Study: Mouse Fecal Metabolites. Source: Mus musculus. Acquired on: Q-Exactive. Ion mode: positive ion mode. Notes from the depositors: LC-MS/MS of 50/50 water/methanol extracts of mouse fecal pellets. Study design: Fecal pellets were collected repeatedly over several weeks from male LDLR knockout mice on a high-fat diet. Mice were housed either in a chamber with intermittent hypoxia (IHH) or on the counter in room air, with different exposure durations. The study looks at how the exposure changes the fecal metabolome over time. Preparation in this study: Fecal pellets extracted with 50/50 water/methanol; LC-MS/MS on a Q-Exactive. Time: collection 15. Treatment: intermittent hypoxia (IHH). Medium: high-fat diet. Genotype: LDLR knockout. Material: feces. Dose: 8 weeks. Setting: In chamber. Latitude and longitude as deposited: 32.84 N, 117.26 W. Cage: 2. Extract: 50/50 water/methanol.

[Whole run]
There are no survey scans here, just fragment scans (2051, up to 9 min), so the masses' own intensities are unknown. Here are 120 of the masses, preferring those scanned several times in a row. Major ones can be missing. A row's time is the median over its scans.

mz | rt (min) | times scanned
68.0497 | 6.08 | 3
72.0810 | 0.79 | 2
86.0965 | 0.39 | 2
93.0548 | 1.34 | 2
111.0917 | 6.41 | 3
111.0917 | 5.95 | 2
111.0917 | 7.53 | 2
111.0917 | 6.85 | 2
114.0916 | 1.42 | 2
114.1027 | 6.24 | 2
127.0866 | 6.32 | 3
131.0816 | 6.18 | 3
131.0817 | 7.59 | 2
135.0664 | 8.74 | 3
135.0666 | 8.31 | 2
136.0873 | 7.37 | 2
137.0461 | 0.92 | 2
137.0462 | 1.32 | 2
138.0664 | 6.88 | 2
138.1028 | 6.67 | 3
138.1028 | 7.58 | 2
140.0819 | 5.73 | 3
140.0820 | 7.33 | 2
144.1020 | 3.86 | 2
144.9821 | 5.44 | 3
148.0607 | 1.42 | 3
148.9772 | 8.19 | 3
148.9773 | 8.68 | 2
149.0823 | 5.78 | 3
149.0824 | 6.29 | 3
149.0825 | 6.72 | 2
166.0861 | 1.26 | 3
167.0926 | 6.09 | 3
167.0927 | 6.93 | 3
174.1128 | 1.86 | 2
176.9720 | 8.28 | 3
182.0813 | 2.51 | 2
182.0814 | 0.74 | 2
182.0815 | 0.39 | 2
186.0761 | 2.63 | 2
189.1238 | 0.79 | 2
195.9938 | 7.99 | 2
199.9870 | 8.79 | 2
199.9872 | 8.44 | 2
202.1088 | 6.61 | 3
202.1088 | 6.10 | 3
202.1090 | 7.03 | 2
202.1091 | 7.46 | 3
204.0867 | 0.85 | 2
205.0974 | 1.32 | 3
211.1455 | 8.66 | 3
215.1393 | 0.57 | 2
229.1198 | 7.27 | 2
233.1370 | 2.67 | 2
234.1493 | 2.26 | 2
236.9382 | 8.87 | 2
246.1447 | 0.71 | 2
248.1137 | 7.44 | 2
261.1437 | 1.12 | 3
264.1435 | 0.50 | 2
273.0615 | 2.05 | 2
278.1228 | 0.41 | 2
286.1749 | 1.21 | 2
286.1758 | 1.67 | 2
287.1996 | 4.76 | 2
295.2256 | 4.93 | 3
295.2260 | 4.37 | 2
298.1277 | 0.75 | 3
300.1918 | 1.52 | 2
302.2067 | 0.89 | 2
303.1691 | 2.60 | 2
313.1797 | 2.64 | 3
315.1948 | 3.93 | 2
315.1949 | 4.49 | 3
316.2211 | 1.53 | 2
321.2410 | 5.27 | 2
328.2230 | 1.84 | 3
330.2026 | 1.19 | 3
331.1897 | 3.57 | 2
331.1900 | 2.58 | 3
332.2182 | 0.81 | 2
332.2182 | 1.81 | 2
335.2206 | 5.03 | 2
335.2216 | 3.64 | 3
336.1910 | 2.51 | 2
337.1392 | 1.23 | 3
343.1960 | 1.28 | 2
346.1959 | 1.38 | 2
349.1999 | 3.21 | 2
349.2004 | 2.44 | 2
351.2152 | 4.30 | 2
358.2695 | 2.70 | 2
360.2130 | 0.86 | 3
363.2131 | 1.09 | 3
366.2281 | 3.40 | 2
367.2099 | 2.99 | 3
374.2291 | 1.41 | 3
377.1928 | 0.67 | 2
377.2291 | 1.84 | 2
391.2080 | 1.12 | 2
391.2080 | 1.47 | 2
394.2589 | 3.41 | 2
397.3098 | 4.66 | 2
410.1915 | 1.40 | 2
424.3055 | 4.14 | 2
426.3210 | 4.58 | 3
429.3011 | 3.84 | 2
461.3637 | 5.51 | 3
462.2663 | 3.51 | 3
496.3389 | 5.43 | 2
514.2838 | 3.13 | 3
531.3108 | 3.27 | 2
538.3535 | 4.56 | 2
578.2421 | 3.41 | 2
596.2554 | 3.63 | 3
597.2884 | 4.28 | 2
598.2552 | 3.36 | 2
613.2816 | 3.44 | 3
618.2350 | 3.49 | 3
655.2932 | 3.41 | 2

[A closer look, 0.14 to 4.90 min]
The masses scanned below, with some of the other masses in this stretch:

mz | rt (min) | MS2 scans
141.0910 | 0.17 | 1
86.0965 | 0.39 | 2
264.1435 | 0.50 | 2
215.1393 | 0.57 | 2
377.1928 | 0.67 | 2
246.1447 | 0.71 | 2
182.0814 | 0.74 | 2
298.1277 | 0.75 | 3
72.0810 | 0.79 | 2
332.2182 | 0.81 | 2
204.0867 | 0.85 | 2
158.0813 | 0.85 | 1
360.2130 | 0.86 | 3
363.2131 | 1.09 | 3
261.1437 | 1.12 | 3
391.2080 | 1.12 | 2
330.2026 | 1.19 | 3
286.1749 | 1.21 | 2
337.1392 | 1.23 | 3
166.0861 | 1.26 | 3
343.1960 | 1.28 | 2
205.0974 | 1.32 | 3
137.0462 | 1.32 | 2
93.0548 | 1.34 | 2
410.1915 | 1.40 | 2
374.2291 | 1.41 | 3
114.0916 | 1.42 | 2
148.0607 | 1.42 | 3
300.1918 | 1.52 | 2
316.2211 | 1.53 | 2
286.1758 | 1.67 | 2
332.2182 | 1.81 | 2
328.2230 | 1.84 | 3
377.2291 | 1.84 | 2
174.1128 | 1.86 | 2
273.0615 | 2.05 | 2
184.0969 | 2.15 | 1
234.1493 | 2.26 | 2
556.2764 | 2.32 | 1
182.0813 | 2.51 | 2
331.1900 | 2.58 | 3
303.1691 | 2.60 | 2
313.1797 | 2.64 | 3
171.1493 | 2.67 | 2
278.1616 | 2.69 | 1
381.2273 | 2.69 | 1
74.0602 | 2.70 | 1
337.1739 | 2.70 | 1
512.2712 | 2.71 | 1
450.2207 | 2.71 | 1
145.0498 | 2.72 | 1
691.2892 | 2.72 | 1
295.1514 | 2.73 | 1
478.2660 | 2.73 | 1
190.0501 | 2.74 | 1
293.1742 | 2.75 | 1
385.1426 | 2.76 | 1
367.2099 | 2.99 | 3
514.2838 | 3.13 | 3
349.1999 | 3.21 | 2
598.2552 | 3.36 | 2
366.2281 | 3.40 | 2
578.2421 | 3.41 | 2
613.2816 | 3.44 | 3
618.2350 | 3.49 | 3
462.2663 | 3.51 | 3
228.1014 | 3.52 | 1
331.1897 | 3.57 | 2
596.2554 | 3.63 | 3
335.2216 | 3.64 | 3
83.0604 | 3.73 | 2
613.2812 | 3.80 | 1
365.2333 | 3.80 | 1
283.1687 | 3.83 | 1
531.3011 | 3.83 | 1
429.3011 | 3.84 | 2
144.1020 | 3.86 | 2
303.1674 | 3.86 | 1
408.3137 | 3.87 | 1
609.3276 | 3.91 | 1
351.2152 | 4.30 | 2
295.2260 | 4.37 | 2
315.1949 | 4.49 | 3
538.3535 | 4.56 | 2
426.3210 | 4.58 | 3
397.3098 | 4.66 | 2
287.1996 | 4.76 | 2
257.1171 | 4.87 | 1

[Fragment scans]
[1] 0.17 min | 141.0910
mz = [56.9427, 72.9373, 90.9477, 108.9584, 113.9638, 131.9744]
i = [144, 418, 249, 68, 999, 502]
C8H13O2+; most likely C8H12O2 as [M+H]+. No structure assigned. Some main peaks are unassigned, so the spectrum may be mixed.

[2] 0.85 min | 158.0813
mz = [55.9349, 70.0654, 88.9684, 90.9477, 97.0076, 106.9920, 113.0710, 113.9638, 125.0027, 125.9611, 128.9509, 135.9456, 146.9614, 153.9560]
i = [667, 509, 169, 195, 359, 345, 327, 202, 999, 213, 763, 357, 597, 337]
Best ion formula, uncertain: C7H12NO3+. Some main peaks are unassigned, so the spectrum may be mixed.

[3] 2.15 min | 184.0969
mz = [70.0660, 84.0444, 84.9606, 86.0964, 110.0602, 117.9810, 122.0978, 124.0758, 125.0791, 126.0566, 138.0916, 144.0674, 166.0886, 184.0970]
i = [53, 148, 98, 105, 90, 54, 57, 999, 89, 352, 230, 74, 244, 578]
The ion is C9H14NO3+. Confidence 0.97.
Peak assignments: 70.0660: C4H8N+ (C5H6O3 lost); 84.0444: C4H6NO+ (C5H8O2 lost); 86.0964: C5H12N+ (C4H2O3 lost); 110.0602: C6H8NO+ (C3H6O2 lost); 122.0978: C8H12N+ (CH2O3 lost); 124.0758: C7H10NO+ (C2H4O2 lost); 138.0916: C8H12NO+ (CH2O2 lost); 184.0970: precursor

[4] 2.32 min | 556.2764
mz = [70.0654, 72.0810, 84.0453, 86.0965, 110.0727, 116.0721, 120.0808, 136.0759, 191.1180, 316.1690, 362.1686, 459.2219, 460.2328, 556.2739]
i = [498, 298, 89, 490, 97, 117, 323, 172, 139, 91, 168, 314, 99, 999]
C26H39N5NaO7+; most likely C26H39N5O7 as [M+Na]+. No structure assigned. This ion alone may not settle the call. Confidence 0.81.
Peak assignments: 70.0654: C4H8N+; 72.0810: C4H10N+; 84.0453: C4H6NO+; 86.0965: C5H12N+; 120.0808: C8H10N+; 136.0759: C8H10NO+; 191.1180: C11H15N2O+; 316.1690: C20H23NNaO+; 556.2739: precursor

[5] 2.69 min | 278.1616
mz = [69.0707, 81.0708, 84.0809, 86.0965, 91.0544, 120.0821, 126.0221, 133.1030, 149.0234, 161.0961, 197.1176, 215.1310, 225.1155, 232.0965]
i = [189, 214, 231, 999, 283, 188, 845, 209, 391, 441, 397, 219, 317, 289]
The ion is C12H24NO6+. This scan alone may not settle the call. Confidence 0.94.
Peak assignments: 69.0707: C5H9+; 81.0708: C6H9+ (C6H15NO6 lost); 91.0544: C7H7+; 149.0234: C8H5O3+; 161.0961: C11H13O+; 197.1176: C11H17O3+

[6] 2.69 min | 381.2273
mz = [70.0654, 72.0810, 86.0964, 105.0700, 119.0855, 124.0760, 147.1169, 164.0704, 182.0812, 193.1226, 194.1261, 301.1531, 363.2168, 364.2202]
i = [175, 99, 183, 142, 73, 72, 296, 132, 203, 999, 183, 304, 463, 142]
Neutral losses: H2O to 363.2168. Fragments with one fitting formula: 147.1169 C11H15+, 119.0855 C9H11+, 105.0700 C8H9+, 86.0964 C5H12N+, 72.0810 C4H10N+, 70.0654 C4H8N+. Possible markers: 86.0964 (leucine or isoleucine immonium), 70.0654 (proline immonium).

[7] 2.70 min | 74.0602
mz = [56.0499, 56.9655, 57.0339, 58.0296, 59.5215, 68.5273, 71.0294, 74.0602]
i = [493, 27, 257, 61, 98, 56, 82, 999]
C3H8NO+; most likely C3H7NO as [M+H]+. No structure assigned. Confidence 0.99.
Peak assignments: 56.0499: C3H6N+ (H2O lost); 57.0339: C3H5O+ (NH3 lost); 58.0296: C2H4NO+ (CH4 lost); 74.0602: precursor
Ranked candidates for C3H7NO [M+H]+: Aminoacetone, CC(=O)CN, p=0.27; Propanamide, CCC(N)=O, p=0.04; 3-Aminopropanal, NCCC=O, p=0.03; other, p=0.66

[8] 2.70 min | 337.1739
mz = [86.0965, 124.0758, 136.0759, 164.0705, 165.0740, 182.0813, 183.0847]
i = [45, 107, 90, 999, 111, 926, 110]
C17H25N2O5+; most likely C17H24N2O5 as [M+H]+. No structure assigned. This scan alone may not settle the call. Confidence 0.78.
Peak assignments: 86.0965: C5H12N+; 124.0758: C7H10NO+; 136.0759: C8H10NO+; 164.0705: C9H10NO2+ (C8H15NO3 lost); 182.0813: C9H12NO3+ (C8H13NO2 lost)

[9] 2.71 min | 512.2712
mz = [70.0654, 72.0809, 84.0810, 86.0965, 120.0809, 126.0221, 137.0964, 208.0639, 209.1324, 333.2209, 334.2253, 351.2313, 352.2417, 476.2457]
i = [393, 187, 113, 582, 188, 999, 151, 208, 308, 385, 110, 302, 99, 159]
Best ion formula, uncertain: C26H42NO7S+. This scan alone may not settle the call. Confidence 0.80.
Peak assignments: 70.0654: C4H8N+; 72.0809: C4H10N+; 84.0810: C5H10N+; 86.0965: C5H12N+; 120.0809: C8H10N+; 126.0221: C2H8NO3S+; 137.0964: C9H13O+; 208.0639: C7H14NO4S+; 209.1324: C16H17+; 333.2209: C24H29O+; 351.2313: C24H31O2+; 476.2457: C26H38NO5S+ (2 H2O lost)

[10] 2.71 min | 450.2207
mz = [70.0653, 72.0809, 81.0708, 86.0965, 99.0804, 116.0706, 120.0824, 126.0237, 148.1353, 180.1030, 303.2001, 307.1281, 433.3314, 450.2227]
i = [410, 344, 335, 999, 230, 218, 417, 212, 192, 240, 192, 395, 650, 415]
Fragments with one fitting formula: 116.0706 C5H10NO2+, 86.0965 C5H12N+, 81.0708 C6H9+, 72.0809 C4H10N+, 70.0653 C4H8N+. Possible markers: 86.0965 (leucine or isoleucine immonium), 70.0653 (proline immonium).

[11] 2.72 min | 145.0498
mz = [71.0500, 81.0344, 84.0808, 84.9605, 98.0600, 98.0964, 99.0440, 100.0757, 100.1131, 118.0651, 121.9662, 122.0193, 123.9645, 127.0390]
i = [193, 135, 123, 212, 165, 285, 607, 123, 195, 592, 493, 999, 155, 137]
Neutral losses: H2O to 127.0390, CH2O2 to 99.0440, CH2O2 + H2O to 81.0344, C2H2O3 to 71.0500. Fragments with one fitting formula: 81.0344 C5H5O+, 71.0500 C4H7O+.

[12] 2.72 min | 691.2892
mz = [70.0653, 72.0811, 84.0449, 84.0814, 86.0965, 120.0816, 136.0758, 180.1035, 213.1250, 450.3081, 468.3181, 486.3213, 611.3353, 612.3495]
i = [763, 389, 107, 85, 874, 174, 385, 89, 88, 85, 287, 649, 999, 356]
Candidate ion formulas, none certain: C37H48N4O3PS2+ 0.09. Neutral losses: SO3 to 611.3353. Fragments with one fitting formula: 120.0816 C8H10N+, 86.0965 C5H12N+, 84.0814 C5H10N+, 84.0449 C4H6NO+, 72.0811 C4H10N+, 70.0653 C4H8N+. Possible markers: 120.0816 (phenylalanine immonium), 86.0965 (leucine or isoleucine immonium), 70.0653 (proline immonium).

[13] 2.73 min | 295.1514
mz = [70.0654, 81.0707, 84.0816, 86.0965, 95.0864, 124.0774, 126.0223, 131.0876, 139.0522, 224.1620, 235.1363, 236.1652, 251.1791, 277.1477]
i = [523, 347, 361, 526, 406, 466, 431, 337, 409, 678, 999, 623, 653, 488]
Fragments with one fitting formula: 95.0864 C7H11+, 86.0965 C5H12N+, 84.0816 C5H10N+, 81.0707 C6H9+, 70.0654 C4H8N+. Possible markers: 86.0965 (leucine or isoleucine immonium), 84.0816 (lysine or pipecolate immonium), 70.0654 (proline immonium).

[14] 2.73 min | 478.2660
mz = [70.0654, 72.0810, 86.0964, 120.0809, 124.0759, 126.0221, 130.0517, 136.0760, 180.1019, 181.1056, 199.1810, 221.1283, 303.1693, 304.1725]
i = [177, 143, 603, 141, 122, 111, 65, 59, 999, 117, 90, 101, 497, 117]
[M+H-2H2O]+ of C26H43NO7S; a weak lead is CC(CCC(=O)NCCS(=O)(=O)O)C1CCC2C3C(O)CC4CC(=O)CCC4(C)C3CC(O)C12C or something close to it. This scan alone may not settle the call. Confidence 0.50.
Peak assignments: 70.0654: C4H8N+; 72.0810: C4H10N+; 86.0964: C5H12N+; 120.0809: C8H10N+; 124.0759: C7H10NO+; 126.0221: C2H8NO3S+; 136.0760: C8H10NO+; 180.1019: C10H14NO2+

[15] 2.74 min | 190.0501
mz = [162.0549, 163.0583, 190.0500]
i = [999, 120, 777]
Likely Kynurenic acid, O=C(O)c1cc(=O)c2ccccc2[nH]1 (C10H7NO3, [M+H]+). Confidence 0.79.
Peak assignments: 162.0549: C9H8NO2+ (CO lost); 190.0500: precursor
Ranked candidates for C10H7NO3 [M+H]+: Kynurenic acid, O=C(O)c1cc(=O)c2ccccc2[nH]1, p=0.79; 8-hydroxy-2-quinolinecarboxylic acid, O=C(O)c1ccc2cccc(O)c2n1, p=0.05; other, p=0.16

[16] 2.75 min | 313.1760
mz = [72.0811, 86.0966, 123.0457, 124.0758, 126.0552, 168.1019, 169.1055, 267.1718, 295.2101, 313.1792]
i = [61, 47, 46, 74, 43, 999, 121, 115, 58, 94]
Candidate ion formulas, none certain: C15H25N2O5+ 0.64. Top candidate: [M+H]+ of C15H24N2O5. Under C15H25N2O5+: assigned ions: 267.1718 C14H23N2O3+, 168.1019 C9H14NO2+, 126.0552 C6H8NO2+, 124.0758 C7H10NO+, 86.0966 C5H12N+, 72.0811 C4H10N+. Neutral losses: CH2O2 to 267.1718.

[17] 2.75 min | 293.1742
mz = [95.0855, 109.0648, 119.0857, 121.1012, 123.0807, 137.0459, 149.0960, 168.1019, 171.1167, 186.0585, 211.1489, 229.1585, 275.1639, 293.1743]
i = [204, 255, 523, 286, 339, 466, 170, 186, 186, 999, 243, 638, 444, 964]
Neutral losses: H2O to 275.1639, CH2O2 + H2O to 229.1585. Fragments with one fitting formula: 121.1012 C9H13+, 119.0857 C9H11+, 95.0855 C7H11+.

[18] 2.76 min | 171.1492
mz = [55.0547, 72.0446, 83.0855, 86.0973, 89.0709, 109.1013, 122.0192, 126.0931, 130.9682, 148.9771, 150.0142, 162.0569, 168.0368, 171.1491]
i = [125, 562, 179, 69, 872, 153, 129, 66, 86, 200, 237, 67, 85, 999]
[M+H]+ of C9H18N2O; best candidate, uncertain: 3-Cyclohexyl-1,1-dimethylurea, CN(C)C(=O)NC1CCCCC1. Confidence 0.61.
Peak assignments: 55.0547: C4H7+ (C5H12N2O lost); 72.0446: C3H6NO+ (C6H13N lost); 83.0855: C6H11+ (C3H8N2O lost); 86.0973: C5H12N+ (C4H7NO lost); 89.0709: C3H9N2O+ (C6H10 lost); 109.1013: C8H13+ (CH6N2O lost); 171.1491: precursor
Ranked candidates for C9H18N2O [M+H]+: 3-Cyclohexyl-1,1-dimethylurea, CN(C)C(=O)NC1CCCCC1, p=0.61; other, p=0.39

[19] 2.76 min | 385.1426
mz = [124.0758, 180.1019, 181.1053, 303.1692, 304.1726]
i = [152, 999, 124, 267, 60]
Candidate ion formulas, none certain: C17H25N2O6S+ 0.19.

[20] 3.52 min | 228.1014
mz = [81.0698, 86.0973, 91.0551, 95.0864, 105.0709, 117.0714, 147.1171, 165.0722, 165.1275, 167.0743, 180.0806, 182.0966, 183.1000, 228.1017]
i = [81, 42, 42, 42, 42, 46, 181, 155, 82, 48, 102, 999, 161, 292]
C14H14NO2+; most likely C14H13NO2 as [M+H]+. No structure assigned. Confidence 0.76.
Peak assignments: 81.0698: C6H9+ (C8H5NO2 lost); 91.0551: C7H7+ (C7H7NO2 lost); 105.0709: C8H9+ (C6H5NO2 lost); 180.0806: C13H10N+ (CH4O2 lost); 182.0966: C13H12N+ (CH2O2 lost); 228.1017: precursor

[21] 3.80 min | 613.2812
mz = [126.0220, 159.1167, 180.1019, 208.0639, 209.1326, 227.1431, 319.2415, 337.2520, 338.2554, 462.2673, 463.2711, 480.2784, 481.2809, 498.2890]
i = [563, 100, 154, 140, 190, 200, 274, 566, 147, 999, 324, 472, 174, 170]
[M+NH4]+ of C26H45NO10S2; a weak lead is 3-Sulfocholyltaurine, CC(CCC(=O)NCCS(=O)(=O)O)C1CCC2C3C(O)CC4CC(OS(=O)(=O)O)CCC4(C)C3CC(O)C12C or something close to it. Confidence 0.52.
Peak assignments: 126.0220: C2H8NO3S+; 159.1167: C12H15+; 180.1019: C10H14NO2+; 208.0639: C7H14NO4S+; 227.1431: C16H19O+; 498.2890: C23H48NO6S2+ (C3HNO4 lost)
Ranked candidates for C26H45NO10S2 [M+NH4]+: 3-Sulfocholyltaurine, CC(CCC(=O)NCCS(=O)(=O)O)C1CCC2C3C(O)CC4CC(OS(=O)(=O)O)CCC4(C)C3CC(O)C12C, p=0.28; CC(CCC(=O)NCCS(=O)(=O)O)C1CCC2C3C(OS(=O)(=O)O)CC4CC(O)CCC4(C)C3CC(O)C12C, p=0.14; CC(CCC(=O)NCCS(=O)(=O)O)C1CCC2C3C(O)CC4CC(O)CCC4(C)C3CC(OS(=O)(=O)O)C12C (in silico), p=0.03; other, p=0.55

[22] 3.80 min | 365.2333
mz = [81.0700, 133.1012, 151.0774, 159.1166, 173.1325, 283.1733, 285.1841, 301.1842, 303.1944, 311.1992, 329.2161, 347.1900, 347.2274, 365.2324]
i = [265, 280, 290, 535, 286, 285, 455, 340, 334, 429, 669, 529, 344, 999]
The ion is C21H33O5+. This scan alone may not settle the call. Confidence 0.91.
Peak assignments: 81.0700: C6H9+; 133.1012: C10H13+; 159.1166: C12H15+; 173.1325: C13H17+ (C8H16O5 lost); 285.1841: C19H25O2+; 303.1944: C19H27O3+ (C2H6O2 lost); 311.1992: C21H27O2+ (3 H2O lost); 365.2324: precursor
Ranked candidates for C21H32O5 [M+H]+: Tetrahydrocortisone, CC12CCC(O)CC1CCC1C2C(=O)CC2(C)C1CCC2(O)C(=O)CO, p=0.09; CC(=O)C1(O)CCC2C3C(O)C(=O)C4CC(O)CCC4(C)C3CCC21C, p=0.04; CC(=O)C1(O)CCC2C3C(=O)C(O)C4CC(O)CCC4(C)C3CCC21C, p=0.04; other, p=0.83

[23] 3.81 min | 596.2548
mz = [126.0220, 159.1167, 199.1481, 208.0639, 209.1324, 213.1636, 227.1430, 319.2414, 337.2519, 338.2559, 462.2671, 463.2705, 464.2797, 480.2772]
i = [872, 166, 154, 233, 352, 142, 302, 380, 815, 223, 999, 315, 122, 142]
[M+H]+ of C26H45NO10S2; a weak lead is 3-Sulfocholyltaurine, CC(CCC(=O)NCCS(=O)(=O)O)C1CCC2C3C(O)CC4CC(OS(=O)(=O)O)CCC4(C)C3CC(O)C12C or something close to it. Confidence 0.52.
Peak assignments: 126.0220: C2H8NO3S+; 159.1167: C12H15+; 199.1481: C15H19+; 208.0639: C7H14NO4S+; 209.1324: C16H17+; 213.1636: C16H21+; 227.1430: C16H19O+; 319.2414: C24H31+; 337.2519: C24H33O+
Ranked candidates for C26H45NO10S2 [M+H]+: 3-Sulfocholyltaurine, CC(CCC(=O)NCCS(=O)(=O)O)C1CCC2C3C(O)CC4CC(OS(=O)(=O)O)CCC4(C)C3CC(O)C12C, p=0.40; CC(CCC(=O)NCCS(=O)(=O)O)C1CCC2C3C(OS(=O)(=O)O)CC4CC(O)CCC4(C)C3CC(O)C12C, p=0.13; CC(CCC(=O)NCCS(=O)(=O)O)C1CCC2C3C(OS(=O)(=O)O)C(O)C4CC(O)CCC4(C)C3CCC12C, p=0.06; other, p=0.41

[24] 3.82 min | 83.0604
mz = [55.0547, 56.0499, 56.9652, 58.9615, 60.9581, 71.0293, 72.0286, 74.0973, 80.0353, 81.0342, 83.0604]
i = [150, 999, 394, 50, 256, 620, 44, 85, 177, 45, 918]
The ion is C4H7N2+. This scan alone may not settle the call.

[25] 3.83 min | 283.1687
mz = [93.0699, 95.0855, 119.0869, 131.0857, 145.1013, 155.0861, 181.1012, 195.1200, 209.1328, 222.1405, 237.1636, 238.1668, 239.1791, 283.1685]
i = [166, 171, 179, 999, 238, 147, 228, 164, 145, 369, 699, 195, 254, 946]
C19H23O2+; most likely C19H22O2 as [M+H]+. No structure assigned. Confidence 0.70.
Peak assignments: 93.0699: C7H9+ (C12H14O2 lost); 95.0855: C7H11+ (C12H12O2 lost); 119.0869: C9H11+ (C10H12O2 lost); 131.0857: C10H11+ (C9H12O2 lost); 145.1013: C11H13+ (C8H10O2 lost); 155.0861: C12H11+ (C7H12O2 lost); 181.1012: C14H13+ (C5H10O2 lost); 209.1328: C16H17+ (C3H6O2 lost); 237.1636: C18H21+ (CH2O2 lost); 239.1791: C18H23+ (CO2 lost); 283.1685: precursor

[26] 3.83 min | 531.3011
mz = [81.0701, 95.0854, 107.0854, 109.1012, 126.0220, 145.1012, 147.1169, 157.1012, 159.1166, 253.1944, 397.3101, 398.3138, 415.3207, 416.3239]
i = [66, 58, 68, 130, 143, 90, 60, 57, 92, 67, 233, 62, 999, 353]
C27H47O8S+; most likely C27H46O8S as [M+H]+. No structure assigned. Confidence 0.89.
Peak assignments: 81.0701: C6H9+; 95.0854: C7H11+; 107.0854: C8H11+; 109.1012: C8H13+; 145.1012: C11H13+; 147.1169: C11H15+; 157.1012: C12H13+; 159.1166: C12H15+; 253.1944: C19H25+; 397.3101: C24H45O2S+ (C3H2O6 lost); 415.3207: C24H47O3S+ (C3O5 lost)

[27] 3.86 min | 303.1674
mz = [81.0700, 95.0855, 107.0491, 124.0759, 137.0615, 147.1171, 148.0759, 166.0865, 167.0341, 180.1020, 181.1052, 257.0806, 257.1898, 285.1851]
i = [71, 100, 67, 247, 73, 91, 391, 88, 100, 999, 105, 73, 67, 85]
C17H23N2O3+; most likely C17H22N2O3 as [M+H]+. No structure assigned. This scan alone may not settle the call. Confidence 0.81.
Peak assignments: 81.0700: C6H9+; 95.0855: C7H11+; 107.0491: C7H7O+ (C10H16N2O2 lost); 124.0759: C7H10NO+ (C10H13NO2 lost); 147.1171: C11H15+ (C6H8N2O3 lost); 148.0759: C9H10NO+ (C8H13NO2 lost); 166.0865: C9H12NO2+ (C8H11NO lost); 180.1020: C10H14NO2+ (C7H9NO lost)
Ranked candidates for C17H22N2O3 [M+H]+: CCC1=C(C)C(=O)NC1=Cc1[nH]c(C)c(CCC(=O)O)c1C, p=0.13; other, p=0.87

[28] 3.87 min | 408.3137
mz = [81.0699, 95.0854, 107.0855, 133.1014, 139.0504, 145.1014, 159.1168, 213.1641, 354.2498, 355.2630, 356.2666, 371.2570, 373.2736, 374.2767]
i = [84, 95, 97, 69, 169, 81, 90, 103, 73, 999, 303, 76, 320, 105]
C24H42NO4+; most likely C24H38O4 as [M+NH4]+. No structure assigned. Confidence 0.71.
Peak assignments: 81.0699: C6H9+; 95.0854: C7H11+; 107.0855: C8H11+; 133.1014: C10H13+; 145.1014: C11H13+; 159.1168: C12H15+; 213.1641: C16H21+; 355.2630: C24H35O2+ (2 H2O + NH3 lost); 373.2736: C24H37O3+ (H2O + NH3 lost)
Ranked candidates for C24H38O4 [M+NH4]+: Apocholic acid, CC(CCC(=O)O)C1CCC2=C3CCC4CC(O)CCC4(C)C3CC(O)C21C, p=0.27; 7alpha-hydroxy-3-oxo-5beta-cholan-24-oate, CC(CCC(=O)O)C1CCC2C3C(O)CC4CC(=O)CCC4(C)C3CCC12C, p=0.16; other, p=0.57

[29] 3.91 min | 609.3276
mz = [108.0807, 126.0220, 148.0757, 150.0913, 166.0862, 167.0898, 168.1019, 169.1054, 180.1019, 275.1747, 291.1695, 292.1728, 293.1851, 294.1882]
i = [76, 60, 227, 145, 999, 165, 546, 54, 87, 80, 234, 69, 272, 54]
C33H45N4O7+; most likely C33H44N4O7 as [M+H]+. No structure assigned. Confidence 0.88. Likely class: Tetrapyrroles and derivatives.
Peak assignments: 108.0807: C7H10N+; 148.0757: C9H10NO+; 150.0913: C9H12NO+; 166.0862: C9H12NO2+; 168.1019: C9H14NO2+; 180.1019: C10H14NO2+; 275.1747: C16H23N2O2+; 291.1695: C16H23N2O3+; 293.1851: C16H25N2O3+
Ranked candidates for C33H44N4O7 [M+H]+: CCC1=C(C)C(Cc2[nH]c(Cc3[nH]c(CC4NC(=O)C(C)=C4CCO)c(C)c3CCC(=O)O)c(CCC(=O)O)c2C)NC1=O, p=0.10; other, p=0.90

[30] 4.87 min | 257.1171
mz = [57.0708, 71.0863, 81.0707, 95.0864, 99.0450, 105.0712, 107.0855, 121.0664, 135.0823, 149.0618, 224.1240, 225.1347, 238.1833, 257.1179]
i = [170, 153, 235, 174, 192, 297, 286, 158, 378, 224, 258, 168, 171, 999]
Best ion formula, uncertain: C16H17O3+.

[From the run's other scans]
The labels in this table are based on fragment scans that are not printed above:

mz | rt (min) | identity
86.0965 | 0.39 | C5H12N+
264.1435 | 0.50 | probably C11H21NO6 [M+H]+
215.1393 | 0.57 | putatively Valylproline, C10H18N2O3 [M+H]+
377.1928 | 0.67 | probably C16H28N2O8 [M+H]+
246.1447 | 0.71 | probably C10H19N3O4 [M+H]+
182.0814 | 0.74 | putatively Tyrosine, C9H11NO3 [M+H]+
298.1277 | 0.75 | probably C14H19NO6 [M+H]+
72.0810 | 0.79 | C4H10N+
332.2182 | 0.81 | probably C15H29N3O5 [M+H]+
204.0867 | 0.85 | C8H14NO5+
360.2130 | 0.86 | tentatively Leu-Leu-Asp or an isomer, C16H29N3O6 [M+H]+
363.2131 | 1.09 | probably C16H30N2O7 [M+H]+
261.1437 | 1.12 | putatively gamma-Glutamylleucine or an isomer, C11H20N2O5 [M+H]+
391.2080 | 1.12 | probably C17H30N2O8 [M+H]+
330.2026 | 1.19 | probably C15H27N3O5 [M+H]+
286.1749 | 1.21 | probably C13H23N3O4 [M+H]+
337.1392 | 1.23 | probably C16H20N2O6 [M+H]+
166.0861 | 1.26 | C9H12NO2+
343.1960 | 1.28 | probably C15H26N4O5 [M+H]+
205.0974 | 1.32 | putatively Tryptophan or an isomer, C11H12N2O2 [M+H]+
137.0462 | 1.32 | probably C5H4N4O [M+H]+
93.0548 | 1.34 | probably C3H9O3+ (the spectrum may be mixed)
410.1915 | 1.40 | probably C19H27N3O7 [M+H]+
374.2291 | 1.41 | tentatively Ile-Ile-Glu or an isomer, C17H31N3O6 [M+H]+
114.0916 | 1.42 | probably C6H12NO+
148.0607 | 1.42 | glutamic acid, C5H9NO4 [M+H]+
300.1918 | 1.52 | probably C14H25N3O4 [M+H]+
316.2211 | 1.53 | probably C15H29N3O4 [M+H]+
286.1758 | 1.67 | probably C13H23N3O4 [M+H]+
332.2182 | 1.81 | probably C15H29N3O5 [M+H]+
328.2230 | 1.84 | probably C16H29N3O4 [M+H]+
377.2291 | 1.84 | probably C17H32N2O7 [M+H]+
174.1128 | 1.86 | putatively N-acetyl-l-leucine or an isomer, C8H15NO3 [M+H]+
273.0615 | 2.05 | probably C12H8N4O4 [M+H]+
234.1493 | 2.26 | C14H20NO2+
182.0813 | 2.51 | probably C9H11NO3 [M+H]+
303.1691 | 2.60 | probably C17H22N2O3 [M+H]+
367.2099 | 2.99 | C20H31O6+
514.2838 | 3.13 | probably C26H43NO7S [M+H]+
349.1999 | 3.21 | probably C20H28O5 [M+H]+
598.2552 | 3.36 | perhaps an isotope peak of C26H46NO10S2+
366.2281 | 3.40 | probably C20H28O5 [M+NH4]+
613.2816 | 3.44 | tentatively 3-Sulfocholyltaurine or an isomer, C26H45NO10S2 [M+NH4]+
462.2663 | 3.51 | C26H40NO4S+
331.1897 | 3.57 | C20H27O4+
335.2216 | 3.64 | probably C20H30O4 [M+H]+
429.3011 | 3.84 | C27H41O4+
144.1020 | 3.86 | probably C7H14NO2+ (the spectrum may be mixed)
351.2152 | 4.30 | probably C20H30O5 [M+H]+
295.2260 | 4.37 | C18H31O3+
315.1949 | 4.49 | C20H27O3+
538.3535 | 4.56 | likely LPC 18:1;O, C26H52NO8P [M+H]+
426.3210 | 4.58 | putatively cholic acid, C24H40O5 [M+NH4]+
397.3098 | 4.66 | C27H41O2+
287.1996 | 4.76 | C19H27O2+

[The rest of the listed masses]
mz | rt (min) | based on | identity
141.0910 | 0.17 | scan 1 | probably C8H12O2 [M+H]+ (the spectrum may be mixed)
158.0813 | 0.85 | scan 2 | tentatively C7H12NO3+ (the spectrum may be mixed)
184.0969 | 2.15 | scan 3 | C9H14NO3+
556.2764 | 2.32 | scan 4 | probably C26H39N5O7 [M+Na]+
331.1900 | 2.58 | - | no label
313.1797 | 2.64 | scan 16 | no label
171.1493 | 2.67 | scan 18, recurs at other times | tentatively 3-Cyclohexyl-1,1-dimethylurea, C9H18N2O [M+H]+ (perhaps background, or a peak's tail)
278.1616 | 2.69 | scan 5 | probably C12H24NO6+
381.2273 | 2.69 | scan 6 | no label
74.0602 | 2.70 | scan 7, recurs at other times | probably C3H7NO [M+H]+ (perhaps background, or a peak's tail)
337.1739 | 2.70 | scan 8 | probably C17H24N2O5 [M+H]+
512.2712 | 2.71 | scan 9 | tentatively C26H42NO7S+
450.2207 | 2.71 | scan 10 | no label
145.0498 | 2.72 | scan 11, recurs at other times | no label (perhaps background, or a peak's tail)
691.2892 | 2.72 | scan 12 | no label
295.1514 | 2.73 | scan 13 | no label
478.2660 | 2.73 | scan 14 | tentatively CC(CCC(=O)NCCS(=O)(=O)O)C1CCC2C3C(O)CC4CC(=O)CCC4(C)C3CC(O)C12C or an isomer, C26H43NO7S [M+H-2H2O]+
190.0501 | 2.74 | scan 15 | likely Kynurenic acid, C10H7NO3 [M+H]+
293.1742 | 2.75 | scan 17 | no label
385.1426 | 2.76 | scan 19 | no label
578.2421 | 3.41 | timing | probably [M+H-H2O]+ of the molecule that gives 613.2816 (tentatively 3-Sulfocholyltaurine or an isomer)
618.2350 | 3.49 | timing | probably [M+Na]+ of the molecule that gives 613.2816 (tentatively 3-Sulfocholyltaurine or an isomer)
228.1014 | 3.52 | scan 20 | probably C14H13NO2 [M+H]+
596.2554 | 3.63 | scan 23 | tentatively 3-Sulfocholyltaurine or an isomer, C26H45NO10S2 [M+H]+
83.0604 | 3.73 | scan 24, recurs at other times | probably C4H7N2+ (perhaps background, or a peak's tail)
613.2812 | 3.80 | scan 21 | tentatively 3-Sulfocholyltaurine or an isomer, C26H45NO10S2 [M+NH4]+
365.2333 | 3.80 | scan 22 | probably C21H33O5+
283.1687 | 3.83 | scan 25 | probably C19H22O2 [M+H]+
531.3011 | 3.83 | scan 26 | probably C27H46O8S [M+H]+
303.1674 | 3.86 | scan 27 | probably C17H22N2O3 [M+H]+
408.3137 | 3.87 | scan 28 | probably C24H38O4 [M+NH4]+
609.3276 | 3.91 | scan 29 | probably C33H44N4O7 [M+H]+
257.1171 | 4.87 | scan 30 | tentatively C16H17O3+

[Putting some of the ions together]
- At 3.44 min, 3 masses probably come from one molecule, tentatively 3-Sulfocholyltaurine or an isomer (C26H45NO10S2): 613.2816 [M+NH4]+, 618.2350 [M+Na]+ and 578.2421 [M+H-H2O]+.